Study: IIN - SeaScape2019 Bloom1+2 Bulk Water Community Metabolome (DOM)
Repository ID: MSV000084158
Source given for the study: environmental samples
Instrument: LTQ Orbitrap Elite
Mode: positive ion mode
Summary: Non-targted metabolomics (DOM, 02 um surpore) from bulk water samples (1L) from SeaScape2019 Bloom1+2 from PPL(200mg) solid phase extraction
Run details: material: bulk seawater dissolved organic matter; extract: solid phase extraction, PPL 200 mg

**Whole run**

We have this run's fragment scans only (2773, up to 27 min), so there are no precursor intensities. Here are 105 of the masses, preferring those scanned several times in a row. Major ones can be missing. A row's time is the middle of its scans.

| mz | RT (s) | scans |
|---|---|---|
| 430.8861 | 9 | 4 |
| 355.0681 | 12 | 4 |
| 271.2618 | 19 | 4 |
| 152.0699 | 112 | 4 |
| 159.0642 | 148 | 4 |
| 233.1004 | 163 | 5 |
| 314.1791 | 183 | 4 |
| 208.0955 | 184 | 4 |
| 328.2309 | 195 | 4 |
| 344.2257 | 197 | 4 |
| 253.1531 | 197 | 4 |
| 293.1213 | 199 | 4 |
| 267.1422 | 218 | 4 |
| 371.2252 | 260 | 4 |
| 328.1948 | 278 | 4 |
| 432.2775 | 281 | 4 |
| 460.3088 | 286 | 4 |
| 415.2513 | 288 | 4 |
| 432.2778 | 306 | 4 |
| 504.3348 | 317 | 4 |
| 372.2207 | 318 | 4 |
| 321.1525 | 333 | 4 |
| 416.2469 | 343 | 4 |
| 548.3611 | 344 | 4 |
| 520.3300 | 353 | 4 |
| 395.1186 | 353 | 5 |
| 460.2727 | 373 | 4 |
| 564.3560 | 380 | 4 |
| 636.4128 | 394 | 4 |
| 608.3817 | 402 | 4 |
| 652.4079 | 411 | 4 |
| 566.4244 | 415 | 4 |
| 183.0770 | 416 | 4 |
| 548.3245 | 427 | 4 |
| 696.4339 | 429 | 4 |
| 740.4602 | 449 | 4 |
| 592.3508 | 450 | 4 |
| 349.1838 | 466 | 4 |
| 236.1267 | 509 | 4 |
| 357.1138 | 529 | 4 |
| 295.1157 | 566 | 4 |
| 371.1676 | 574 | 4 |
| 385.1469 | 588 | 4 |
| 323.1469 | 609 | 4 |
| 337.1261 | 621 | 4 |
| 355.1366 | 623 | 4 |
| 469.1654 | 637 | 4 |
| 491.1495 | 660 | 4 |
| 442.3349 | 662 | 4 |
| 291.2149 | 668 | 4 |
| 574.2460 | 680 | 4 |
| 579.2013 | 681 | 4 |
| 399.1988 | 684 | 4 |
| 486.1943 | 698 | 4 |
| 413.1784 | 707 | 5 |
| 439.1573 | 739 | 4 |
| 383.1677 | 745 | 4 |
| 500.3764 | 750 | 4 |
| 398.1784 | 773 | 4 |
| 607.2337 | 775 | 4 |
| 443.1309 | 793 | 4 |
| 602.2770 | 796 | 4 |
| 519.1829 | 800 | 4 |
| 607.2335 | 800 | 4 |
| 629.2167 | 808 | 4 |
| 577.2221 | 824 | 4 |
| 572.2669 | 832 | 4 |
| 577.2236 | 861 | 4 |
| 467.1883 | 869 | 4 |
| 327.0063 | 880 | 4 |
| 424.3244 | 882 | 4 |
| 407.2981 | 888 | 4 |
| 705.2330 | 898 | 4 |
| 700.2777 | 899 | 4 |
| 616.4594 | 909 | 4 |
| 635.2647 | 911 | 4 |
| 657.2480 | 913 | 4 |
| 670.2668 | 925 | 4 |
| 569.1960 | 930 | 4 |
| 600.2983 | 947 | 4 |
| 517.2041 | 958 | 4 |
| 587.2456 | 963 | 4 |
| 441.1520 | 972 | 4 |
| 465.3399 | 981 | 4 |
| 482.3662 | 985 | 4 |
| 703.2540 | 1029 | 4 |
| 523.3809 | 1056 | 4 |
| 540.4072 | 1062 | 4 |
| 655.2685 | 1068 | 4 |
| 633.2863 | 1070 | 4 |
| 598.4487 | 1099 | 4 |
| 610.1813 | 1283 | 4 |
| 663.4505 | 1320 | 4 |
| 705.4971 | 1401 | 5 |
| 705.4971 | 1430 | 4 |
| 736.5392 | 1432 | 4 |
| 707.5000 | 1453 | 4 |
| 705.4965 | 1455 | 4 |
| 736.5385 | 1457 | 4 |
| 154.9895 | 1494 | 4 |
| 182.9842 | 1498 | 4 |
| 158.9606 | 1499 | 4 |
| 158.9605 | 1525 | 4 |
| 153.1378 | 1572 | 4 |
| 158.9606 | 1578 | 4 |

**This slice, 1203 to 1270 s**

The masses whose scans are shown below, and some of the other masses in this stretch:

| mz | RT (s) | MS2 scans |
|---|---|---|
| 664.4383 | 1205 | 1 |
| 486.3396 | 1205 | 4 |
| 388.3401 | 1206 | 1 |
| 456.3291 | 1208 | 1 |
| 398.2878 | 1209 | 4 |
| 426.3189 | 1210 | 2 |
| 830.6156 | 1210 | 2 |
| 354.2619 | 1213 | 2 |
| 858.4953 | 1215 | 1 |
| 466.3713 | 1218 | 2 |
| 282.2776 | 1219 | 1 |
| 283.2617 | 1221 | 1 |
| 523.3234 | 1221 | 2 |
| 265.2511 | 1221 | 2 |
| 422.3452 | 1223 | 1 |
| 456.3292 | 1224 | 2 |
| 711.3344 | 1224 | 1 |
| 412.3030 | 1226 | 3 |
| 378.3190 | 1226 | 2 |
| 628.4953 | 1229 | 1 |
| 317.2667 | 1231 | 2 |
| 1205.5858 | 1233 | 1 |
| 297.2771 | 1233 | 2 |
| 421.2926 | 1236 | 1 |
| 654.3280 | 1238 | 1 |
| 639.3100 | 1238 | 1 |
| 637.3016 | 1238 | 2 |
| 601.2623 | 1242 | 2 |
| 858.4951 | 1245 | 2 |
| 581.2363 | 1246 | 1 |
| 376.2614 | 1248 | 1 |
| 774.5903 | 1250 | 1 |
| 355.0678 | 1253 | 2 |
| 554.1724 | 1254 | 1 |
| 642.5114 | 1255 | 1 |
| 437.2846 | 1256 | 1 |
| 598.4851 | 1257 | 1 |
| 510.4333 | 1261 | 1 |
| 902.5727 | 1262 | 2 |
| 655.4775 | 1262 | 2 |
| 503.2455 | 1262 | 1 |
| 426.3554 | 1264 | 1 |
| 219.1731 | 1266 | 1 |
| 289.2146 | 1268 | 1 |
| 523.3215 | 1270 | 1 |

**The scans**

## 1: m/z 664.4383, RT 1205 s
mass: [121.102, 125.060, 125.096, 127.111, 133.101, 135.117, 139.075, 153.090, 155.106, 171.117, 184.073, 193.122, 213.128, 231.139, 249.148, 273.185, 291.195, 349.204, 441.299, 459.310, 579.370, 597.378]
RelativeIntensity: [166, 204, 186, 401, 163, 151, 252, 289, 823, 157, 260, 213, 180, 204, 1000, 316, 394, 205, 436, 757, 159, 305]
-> Fragments with one fitting formula: 171.117 C13H15+, 155.106 C9H15O2+, 139.075 C8H11O2+, 127.111 C8H15O+, 125.096 C8H13O+. Formula: undetermined. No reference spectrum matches.

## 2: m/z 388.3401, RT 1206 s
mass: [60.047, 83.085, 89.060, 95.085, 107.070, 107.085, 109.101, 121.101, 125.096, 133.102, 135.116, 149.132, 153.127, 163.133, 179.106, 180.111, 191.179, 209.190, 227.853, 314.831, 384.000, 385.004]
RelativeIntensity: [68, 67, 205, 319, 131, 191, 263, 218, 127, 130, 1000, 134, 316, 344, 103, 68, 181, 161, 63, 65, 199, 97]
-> C22H46NO4+; most likely C22H42O4 as [M+NH4]+. No structure assigned. Estimated probability 0.92.
Assigned peaks: 209.190: C14H25O+; 191.179: C14H23+; 179.106: C11H15O2+; 163.133: C8H19O3+; 153.127: C10H17O+; 149.132: C11H17+; 135.116: C10H15+; 133.102: C10H13+; 125.096: C8H13O+; 121.101: C9H13+; 109.101: C8H13+; 107.085: C8H11+; 107.070: C4H11O3+; 95.085: C7H11+; 83.085: C6H11+

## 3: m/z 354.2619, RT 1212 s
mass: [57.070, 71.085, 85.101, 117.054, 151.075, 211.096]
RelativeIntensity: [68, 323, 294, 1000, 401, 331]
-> The ion is C20H36NO4+. Estimated probability 1.00.
Assigned peaks: 211.096: C11H15O4+; 151.075: C9H11O2+; 117.054: C5H9O3+; 85.101: C6H13+; 71.085: C5H11+; 57.070: C4H9+

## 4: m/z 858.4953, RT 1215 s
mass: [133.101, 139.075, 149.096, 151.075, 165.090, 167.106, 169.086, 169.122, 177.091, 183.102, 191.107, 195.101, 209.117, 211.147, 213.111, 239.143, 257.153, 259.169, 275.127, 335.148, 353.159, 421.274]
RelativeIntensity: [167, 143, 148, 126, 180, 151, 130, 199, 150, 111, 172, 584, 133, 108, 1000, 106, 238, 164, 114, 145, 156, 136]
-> The ion is C47H72NO13+. Estimated probability 0.97.
Assigned peaks: 421.274: C28H37O3+; 353.159: C18H25O7+; 335.148: C18H23O6+; 275.127: C16H19O4+; 259.169: C17H23O2+; 257.153: C17H21O2+; 239.143: C17H19O+; 213.111: C11H17O4+; 211.147: C16H19+; 209.117: C12H17O3+; 195.101: C11H15O3+; 191.107: C12H15O2+; 183.102: C10H15O3+; 177.091: C11H13O2+; 169.122: C10H17O2+; 169.086: C9H13O3+; 167.106: C10H15O2+; 165.090: C10H13O2+; 151.075: C9H11O2+; 149.096: C10H13O+; 139.075: C8H11O2+; 133.101: C10H13+

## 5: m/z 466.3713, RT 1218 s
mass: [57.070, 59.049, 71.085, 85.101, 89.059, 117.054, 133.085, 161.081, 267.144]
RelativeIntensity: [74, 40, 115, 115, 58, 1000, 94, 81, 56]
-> [M+NH4]+ of C24H48O7; a weak lead is CCCCCCCCCCCCCOCCOCCOCCOCCOCC(=O)OC or something close to it. Estimated probability 0.61. Likely class: Carboxylic acids and derivatives.
Assigned peaks: 267.144: C11H23O7+; 161.081: C7H13O4+; 117.054: C5H9O3+; 85.101: C6H13+; 71.085: C5H11+; 59.049: C3H7O+; 57.070: C4H9+

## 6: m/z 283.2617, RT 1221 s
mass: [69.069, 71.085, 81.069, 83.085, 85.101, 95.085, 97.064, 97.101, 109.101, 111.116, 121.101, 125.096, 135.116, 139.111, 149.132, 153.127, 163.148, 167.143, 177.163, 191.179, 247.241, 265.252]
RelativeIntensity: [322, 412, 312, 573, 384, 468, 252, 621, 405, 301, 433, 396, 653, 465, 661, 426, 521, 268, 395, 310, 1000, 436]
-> The ion is C18H35O2+. Estimated probability 1.00.
Assigned peaks: 265.252: C18H33O+ (loss of H2O); 247.241: C18H31+ (loss of 2 H2O); 167.143: C11H19O+; 153.127: C10H17O+; 149.132: C11H17+; 139.111: C9H15O+; 135.116: C10H15+; 125.096: C8H13O+; 121.101: C9H13+; 111.116: C8H15+; 109.101: C8H13+; 97.101: C7H13+; 97.064: C6H9O+; 95.085: C7H11+; 85.101: C6H13+; 83.085: C6H11+; 81.069: C6H9+; 71.085: C5H11+; 69.069: C5H9+

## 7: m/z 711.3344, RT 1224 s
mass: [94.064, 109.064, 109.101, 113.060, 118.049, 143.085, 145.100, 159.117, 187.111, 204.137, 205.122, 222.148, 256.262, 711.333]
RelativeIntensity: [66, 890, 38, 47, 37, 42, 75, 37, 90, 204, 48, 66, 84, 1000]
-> Fragments with one fitting formula: 145.100 C11H13+, 113.060 C6H9O2+, 109.064 C7H9O+, 94.064 C6H8N+. Formula: undetermined. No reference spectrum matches.

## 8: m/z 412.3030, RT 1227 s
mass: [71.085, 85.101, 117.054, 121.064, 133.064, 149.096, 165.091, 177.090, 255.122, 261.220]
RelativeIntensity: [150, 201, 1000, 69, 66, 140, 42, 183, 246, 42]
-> C23H42NO5+; most likely C23H38O5 as [M+NH4]+. No structure assigned. Estimated probability 0.99.
Assigned peaks: 261.220: C18H29O+; 255.122: C13H19O5+; 177.090: C11H13O2+; 165.091: C10H13O2+; 149.096: C10H13O+; 133.064: C9H9O+; 121.064: C8H9O+; 117.054: C5H9O3+; 85.101: C6H13+; 71.085: C5H11+

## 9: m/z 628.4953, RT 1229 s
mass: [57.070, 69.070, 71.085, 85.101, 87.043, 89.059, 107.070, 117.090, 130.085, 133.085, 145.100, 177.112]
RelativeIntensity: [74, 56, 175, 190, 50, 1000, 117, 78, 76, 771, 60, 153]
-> The ion is C32H70NO10+. Estimated probability 0.99. Likely class: Organooxygen compounds.
Assigned peaks: 177.112: C8H17O4+; 145.100: C11H13+; 133.085: C6H13O3+; 117.090: C6H13O2+; 107.070: C4H11O3+; 89.059: C4H9O2+; 87.043: C4H7O2+; 85.101: C6H13+; 71.085: C5H11+; 69.070: C5H9+; 57.070: C4H9+

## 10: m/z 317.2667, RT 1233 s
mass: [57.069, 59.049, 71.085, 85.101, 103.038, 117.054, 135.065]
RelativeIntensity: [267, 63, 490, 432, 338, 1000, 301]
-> C18H37O4+; most likely C18H36O4 as [M+H]+. No structure assigned. Estimated probability 0.98.
Assigned peaks: 135.065: C5H11O4+; 117.054: C5H9O3+; 103.038: C4H7O3+; 85.101: C6H13+; 71.085: C5H11+; 59.049: C3H7O+; 57.069: C4H9+

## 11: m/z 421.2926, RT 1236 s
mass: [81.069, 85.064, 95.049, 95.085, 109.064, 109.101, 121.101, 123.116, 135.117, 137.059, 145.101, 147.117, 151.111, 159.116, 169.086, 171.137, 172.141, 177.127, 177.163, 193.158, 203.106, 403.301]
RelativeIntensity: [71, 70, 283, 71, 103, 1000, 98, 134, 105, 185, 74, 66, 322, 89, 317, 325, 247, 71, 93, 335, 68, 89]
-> The ion is C25H41O5+. Estimated probability 0.97.
Assigned peaks: 203.106: C13H15O2+; 193.158: C13H21O+; 177.163: C13H21+; 177.127: C12H17O+; 171.137: C10H19O2+; 169.086: C9H13O3+; 159.116: C12H15+; 151.111: C10H15O+; 147.117: C11H15+; 145.101: C11H13+; 137.059: C8H9O2+; 135.117: C10H15+; 123.116: C9H15+; 121.101: C9H13+; 109.101: C8H13+; 109.064: C7H9O+; 95.085: C7H11+; 95.049: C6H7O+; 85.064: C5H9O+; 81.069: C6H9+

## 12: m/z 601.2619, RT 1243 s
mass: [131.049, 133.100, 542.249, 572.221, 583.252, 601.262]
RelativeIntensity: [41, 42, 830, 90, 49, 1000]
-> Formula candidates: C33H37N4O7+ 0.19. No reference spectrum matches.

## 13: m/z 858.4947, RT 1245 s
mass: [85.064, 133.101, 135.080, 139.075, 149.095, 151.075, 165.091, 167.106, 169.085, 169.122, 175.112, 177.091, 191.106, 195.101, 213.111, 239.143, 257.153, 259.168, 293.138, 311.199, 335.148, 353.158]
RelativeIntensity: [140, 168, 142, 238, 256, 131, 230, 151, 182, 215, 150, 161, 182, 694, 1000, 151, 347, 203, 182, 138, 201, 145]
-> The ion is C47H72NO13+. Estimated probability 0.97.
Assigned peaks: 353.158: C18H25O7+; 335.148: C18H23O6+; 311.199: C21H27O2+; 293.138: C16H21O5+; 259.168: C17H23O2+; 257.153: C17H21O2+; 239.143: C17H19O+; 213.111: C11H17O4+; 195.101: C11H15O3+; 191.106: C12H15O2+; 177.091: C11H13O2+; 175.112: C12H15O+; 169.122: C10H17O2+; 169.085: C9H13O3+; 167.106: C10H15O2+; 165.091: C10H13O2+; 151.075: C9H11O2+; 149.095: C10H13O+; 139.075: C8H11O2+; 135.080: C9H11O+; 133.101: C10H13+; 85.064: C5H9O+

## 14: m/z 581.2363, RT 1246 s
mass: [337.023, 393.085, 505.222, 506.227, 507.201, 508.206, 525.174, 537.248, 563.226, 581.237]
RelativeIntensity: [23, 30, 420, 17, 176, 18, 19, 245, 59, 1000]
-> C33H33N4O6+; most likely C33H32N4O6 as [M+H]+. No structure assigned. Estimated probability 0.90. Likely class: Tetrapyrroles and derivatives.
Ranked candidates for C33H32N4O6 [M+H]+: CCC1=C(C)c2cc3nc(cc4[nH]c(c5c6[nH]c(cc1n2)c(C)c6C(=O)OC5=O)C(CCC(=O)OC)C4C)C(C)=C3C=O (10%); other (90%)
Assigned peaks: 581.237: C33H33N4O6+ precursor; 563.226: C33H31N4O5+ (loss of H2O); 537.248: C32H33N4O4+ (loss of CO2); 525.174: C29H25N4O6+ (loss of C4H8); 507.201: C30H27N4O4+ (loss of C3H6O2); 505.222: C31H29N4O3+ (loss of C2H4O3); 393.085: C24H13N2O4+

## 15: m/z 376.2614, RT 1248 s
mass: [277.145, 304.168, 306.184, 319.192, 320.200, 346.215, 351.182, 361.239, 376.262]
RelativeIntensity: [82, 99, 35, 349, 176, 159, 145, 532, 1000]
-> The ion is C26H34NO+. Estimated probability 0.98.
Assigned peaks: 376.262: C26H34NO+ precursor; 361.239: C25H31NO+•; 346.215: C24H28NO+ (loss of C2H6); 320.200: C22H26NO+ (loss of C4H8); 319.192: C22H25NO+•; 306.184: C21H24NO+ (loss of C5H10); 304.168: C21H22NO+ (loss of C5H12); 277.145: C19H19NO+•

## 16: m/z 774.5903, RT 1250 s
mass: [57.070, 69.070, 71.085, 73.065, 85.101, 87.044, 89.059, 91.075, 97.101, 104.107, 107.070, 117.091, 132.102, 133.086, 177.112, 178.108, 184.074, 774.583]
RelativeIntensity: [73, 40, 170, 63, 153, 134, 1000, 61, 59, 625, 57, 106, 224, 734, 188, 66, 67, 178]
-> The ion is C39H84NO13+. Estimated probability 0.98. Likely class: Organooxygen compounds.
Assigned peaks: 774.583: C39H84NO13+ precursor; 177.112: C8H17O4+; 133.086: C6H13O3+; 117.091: C6H13O2+; 107.070: C4H11O3+; 97.101: C7H13+; 91.075: C4H11O2+; 89.059: C4H9O2+; 87.044: C4H7O2+; 85.101: C6H13+; 73.065: C4H9O+; 71.085: C5H11+; 69.070: C5H9+; 57.070: C4H9+

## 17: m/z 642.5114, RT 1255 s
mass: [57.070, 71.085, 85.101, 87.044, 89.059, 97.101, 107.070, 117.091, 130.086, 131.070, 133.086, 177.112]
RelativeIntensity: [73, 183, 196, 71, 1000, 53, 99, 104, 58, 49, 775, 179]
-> [M+NH4]+ of C33H68O10; a weak lead is CCCCCCCCCCCCCCCOCCOCCOCCOCCOCCOCCOCCOCCOCCO or something close to it. Estimated probability 0.58. Likely class: Organooxygen compounds.
Assigned peaks: 177.112: C8H17O4+; 133.086: C6H13O3+; 131.070: C6H11O3+; 117.091: C6H13O2+; 107.070: C4H11O3+; 97.101: C7H13+; 89.059: C4H9O2+; 87.044: C4H7O2+; 85.101: C6H13+; 71.085: C5H11+; 57.070: C4H9+

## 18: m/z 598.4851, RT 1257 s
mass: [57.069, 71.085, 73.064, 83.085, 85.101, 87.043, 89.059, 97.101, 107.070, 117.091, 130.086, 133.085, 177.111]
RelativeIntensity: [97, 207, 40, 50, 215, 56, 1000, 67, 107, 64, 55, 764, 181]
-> [M+NH4]+ of C31H64O9; a weak lead is CCCCCCCCCCCCCCCOCCOCCOCCOCCOCCOCCOCCOCCO or something close to it. Estimated probability 0.63. Likely class: Organooxygen compounds.
Assigned peaks: 117.091: C6H13O2+; 107.070: C4H11O3+; 97.101: C7H13+; 87.043: C4H7O2+; 85.101: C6H13+; 83.085: C6H11+; 73.064: C4H9O+; 71.085: C5H11+; 57.069: C4H9+

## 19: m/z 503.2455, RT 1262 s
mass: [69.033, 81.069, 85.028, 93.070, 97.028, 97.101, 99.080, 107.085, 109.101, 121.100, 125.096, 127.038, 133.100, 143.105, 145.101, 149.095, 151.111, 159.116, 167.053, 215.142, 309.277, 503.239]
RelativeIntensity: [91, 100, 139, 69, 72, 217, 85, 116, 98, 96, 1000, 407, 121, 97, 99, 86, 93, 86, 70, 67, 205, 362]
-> Best ion formula, uncertain: C24H39O11+. Estimated probability 0.62.
Assigned peaks: 309.277: C20H37O2+; 215.142: C15H19O+; 159.116: C12H15+; 151.111: C10H15O+; 149.095: C10H13O+; 145.101: C11H13+; 143.105: C8H15O2+; 133.100: C10H13+; 127.038: C6H7O3+; 125.096: C8H13O+; 121.100: C9H13+; 109.101: C8H13+; 107.085: C8H11+; 99.080: C6H11O+; 97.101: C7H13+; 97.028: C5H5O2+; 93.070: C7H9+; 85.028: C4H5O2+; 81.069: C6H9+; 69.033: C4H5O+

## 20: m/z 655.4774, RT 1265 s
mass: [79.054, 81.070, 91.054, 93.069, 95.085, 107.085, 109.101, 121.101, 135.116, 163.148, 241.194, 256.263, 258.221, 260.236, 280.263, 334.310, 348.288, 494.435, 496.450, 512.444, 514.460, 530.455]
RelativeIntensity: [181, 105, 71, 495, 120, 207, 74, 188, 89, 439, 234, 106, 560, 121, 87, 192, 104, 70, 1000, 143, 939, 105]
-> C36H68N2O6P+; most likely C36H67N2O6P as [M+H]+. No structure assigned. Estimated probability 0.87. Likely class: Organic phosphoric acids and derivatives.
Assigned peaks: 530.455: C34H60NO3+; 514.460: C34H60NO2+; 512.444: C34H58NO2+; 496.450: C34H58NO+; 494.435: C34H56NO+; 348.288: C22H38NO2+; 334.310: C22H40NO+; 280.263: C18H34NO+; 260.236: C18H30N+; 258.221: C18H28N+; 256.263: C16H34NO+; 241.194: C18H25+; 163.148: C12H19+; 135.116: C10H15+; 121.101: C9H13+; 109.101: C8H13+; 107.085: C8H11+; 95.085: C7H11+; 93.069: C7H9+; 91.054: C7H7+; 81.070: C6H9+; 79.054: C6H7+

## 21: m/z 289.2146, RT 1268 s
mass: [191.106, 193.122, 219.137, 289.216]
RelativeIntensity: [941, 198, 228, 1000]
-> The ion is C19H29O2+. Estimated probability 1.00.
Assigned peaks: 289.216: C19H29O2+ precursor; 219.137: C14H19O2+ (loss of C5H10); 193.122: C12H17O2+ (loss of C7H12); 191.106: C12H15O2+ (loss of C7H14)

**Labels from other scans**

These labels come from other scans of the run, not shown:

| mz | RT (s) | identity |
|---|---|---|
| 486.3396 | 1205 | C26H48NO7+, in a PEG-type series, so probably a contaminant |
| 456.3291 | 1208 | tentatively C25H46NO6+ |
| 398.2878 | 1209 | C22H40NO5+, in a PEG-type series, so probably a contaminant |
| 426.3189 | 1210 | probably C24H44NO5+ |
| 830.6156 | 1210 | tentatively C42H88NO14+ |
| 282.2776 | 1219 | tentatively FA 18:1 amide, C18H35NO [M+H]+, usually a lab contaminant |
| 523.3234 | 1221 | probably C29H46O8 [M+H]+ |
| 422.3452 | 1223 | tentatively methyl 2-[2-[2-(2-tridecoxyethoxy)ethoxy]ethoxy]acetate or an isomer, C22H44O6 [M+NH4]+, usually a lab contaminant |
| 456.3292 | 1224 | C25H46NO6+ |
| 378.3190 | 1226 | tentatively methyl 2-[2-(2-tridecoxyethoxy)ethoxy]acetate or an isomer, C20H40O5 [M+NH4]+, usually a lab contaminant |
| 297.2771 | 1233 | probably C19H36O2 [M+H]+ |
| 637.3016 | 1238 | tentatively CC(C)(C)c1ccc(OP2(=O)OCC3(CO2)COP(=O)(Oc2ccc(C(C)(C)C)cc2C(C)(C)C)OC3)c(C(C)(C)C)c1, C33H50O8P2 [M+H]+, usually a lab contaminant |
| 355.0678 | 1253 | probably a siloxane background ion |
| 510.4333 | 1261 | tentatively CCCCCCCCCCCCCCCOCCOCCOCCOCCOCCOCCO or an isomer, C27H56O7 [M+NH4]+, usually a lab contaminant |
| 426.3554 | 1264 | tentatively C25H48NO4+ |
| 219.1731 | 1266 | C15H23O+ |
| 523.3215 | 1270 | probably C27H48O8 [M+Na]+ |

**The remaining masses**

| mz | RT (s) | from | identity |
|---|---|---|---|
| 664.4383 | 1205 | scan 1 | unknown |
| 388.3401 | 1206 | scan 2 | probably C22H42O4 [M+NH4]+ |
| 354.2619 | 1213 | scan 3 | C20H36NO4+, in a PEG-type series, so probably a contaminant |
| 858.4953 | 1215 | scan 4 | C47H72NO13+ |
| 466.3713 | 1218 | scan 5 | tentatively CCCCCCCCCCCCCOCCOCCOCCOCCOCC(=O)OC or an isomer, C24H48O7 [M+NH4]+, usually a lab contaminant |
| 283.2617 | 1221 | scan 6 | C18H35O2+ |
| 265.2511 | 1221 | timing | probably [M+H-NH3]+ of the molecule that gives 282.2776 (tentatively FA 18:1 amide), usually a lab contaminant |
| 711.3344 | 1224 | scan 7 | unknown |
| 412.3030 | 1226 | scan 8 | probably C23H38O5 [M+NH4]+ |
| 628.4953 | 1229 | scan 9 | C32H70NO10+ |
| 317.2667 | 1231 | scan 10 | probably C18H36O4 [M+H]+ |
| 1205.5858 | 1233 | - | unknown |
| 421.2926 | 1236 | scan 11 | C25H41O5+ |
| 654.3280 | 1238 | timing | probably [M+NH4]+ of the molecule that gives 637.3016 (C33H50O8P2), usually a lab contaminant |
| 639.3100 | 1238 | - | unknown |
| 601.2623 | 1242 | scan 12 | unknown |
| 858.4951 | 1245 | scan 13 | C47H72NO13+ |
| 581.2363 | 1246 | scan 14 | probably C33H32N4O6 [M+H]+ |
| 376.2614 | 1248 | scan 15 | C26H34NO+ |
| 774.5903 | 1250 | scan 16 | C39H84NO13+ |
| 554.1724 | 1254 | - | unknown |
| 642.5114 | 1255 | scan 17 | tentatively CCCCCCCCCCCCCCCOCCOCCOCCOCCOCCOCCOCCOCCOCCO or an isomer, C33H68O10 [M+NH4]+, usually a lab contaminant |
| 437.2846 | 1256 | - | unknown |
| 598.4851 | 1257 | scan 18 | tentatively CCCCCCCCCCCCCCCOCCOCCOCCOCCOCCOCCOCCOCCO or an isomer, C31H64O9 [M+NH4]+, usually a lab contaminant |
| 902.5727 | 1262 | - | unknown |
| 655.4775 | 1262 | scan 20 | probably C36H67N2O6P [M+H]+ |
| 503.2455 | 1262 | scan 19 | tentatively C24H39O11+ |
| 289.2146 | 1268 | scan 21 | C19H29O2+ |

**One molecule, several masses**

- At 1219 s, 2 masses probably come from one molecule, tentatively FA 18:1 amide (C18H35NO), usually a lab contaminant: 282.2776 [M+H]+ and 265.2511 [M+H-NH3]+.
- At 1238 s, 2 masses probably come from one molecule, tentatively CC(C)(C)c1ccc(OP2(=O)OCC3(CO2)COP(=O)(Oc2ccc(C(C)(C)C)cc2C(C)(C)C)OC3)c(C(C)(C)C)c1 (C33H50O8P2), usually a lab contaminant: 637.3016 [M+H]+ and 654.3280 [M+NH4]+.